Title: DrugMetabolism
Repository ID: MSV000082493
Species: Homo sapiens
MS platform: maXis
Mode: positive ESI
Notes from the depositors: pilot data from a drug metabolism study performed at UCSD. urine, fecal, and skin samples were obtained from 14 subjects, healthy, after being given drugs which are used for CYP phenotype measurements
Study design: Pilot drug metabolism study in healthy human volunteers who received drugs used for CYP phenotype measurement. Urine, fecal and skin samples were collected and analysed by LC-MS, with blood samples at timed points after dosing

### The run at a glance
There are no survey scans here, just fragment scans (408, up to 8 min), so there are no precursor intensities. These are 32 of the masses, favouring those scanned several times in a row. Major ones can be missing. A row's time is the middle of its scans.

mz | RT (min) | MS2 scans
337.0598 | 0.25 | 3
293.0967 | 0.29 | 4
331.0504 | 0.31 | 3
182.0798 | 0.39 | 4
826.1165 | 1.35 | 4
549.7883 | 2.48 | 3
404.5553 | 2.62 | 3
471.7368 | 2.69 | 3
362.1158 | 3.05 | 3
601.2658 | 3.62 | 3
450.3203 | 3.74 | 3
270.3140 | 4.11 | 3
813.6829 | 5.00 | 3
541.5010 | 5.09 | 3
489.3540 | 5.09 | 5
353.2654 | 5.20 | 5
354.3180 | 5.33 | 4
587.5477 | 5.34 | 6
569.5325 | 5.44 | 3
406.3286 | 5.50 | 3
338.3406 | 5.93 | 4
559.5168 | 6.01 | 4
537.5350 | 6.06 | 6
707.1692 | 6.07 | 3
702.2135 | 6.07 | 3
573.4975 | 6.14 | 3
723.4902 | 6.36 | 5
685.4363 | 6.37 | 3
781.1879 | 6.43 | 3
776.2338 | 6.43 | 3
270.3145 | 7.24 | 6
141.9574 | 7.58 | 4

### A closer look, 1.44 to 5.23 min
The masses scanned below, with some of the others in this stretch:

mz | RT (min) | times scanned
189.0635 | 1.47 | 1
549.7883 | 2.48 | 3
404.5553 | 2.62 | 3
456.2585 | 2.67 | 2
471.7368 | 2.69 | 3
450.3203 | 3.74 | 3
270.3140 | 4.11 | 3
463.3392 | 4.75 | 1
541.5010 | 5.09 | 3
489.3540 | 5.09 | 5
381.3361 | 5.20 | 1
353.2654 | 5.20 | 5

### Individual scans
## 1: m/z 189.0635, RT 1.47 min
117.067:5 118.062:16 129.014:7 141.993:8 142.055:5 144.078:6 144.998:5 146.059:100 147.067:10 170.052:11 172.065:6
Ion C10H9N2O2+, likely [M+H]+ of C10H8N2O2; structure open. A better scan would help confirm this. (p = 0.83).
Peaks: 146.059 C9H8NO+
Possible structures for C10H8N2O2 [M+H]+ (probability): 1,2-bis(isocyanatomethyl)benzene, O=C=NCc1ccccc1CN=C=O (0.17) | 1,3-bis(isocyanatomethyl)benzene, O=C=NCc1cccc(CN=C=O)c1 (0.12) | something else (0.71)

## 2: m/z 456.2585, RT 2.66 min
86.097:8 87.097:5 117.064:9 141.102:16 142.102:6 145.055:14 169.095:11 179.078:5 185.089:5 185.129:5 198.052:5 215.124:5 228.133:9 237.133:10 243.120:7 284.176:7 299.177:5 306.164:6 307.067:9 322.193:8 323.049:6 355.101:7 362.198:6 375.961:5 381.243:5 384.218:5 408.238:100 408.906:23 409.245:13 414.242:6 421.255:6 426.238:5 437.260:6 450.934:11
By mass alone: 117.064 C4H9N2O2+, 86.097 C5H12N+.

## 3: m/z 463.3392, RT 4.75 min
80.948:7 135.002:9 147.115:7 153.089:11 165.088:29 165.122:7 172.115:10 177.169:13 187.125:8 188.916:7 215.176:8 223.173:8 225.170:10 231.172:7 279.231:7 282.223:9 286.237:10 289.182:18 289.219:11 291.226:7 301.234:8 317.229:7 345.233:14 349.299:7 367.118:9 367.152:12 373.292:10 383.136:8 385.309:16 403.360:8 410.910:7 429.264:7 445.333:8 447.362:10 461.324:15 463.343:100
Tentative composition C28H47O5+. A better scan would help confirm this.

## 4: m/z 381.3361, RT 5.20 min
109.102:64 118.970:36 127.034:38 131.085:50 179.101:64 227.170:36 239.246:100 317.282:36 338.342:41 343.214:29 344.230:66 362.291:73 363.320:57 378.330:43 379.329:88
Tentative composition C24H45O3+. Another ion of the same compound would help confirm this.

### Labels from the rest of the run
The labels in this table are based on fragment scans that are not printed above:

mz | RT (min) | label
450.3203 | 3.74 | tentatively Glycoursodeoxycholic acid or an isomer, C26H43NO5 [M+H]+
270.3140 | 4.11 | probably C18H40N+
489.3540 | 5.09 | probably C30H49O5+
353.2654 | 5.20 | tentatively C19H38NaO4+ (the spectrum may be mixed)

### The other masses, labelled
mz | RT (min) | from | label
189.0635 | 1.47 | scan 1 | probably C10H8N2O2 [M+H]+
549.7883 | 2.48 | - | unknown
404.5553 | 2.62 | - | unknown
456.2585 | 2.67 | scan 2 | unknown
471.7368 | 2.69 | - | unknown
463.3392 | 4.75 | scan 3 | tentatively C28H47O5+
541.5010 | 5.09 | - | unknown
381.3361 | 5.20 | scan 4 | tentatively C24H45O3+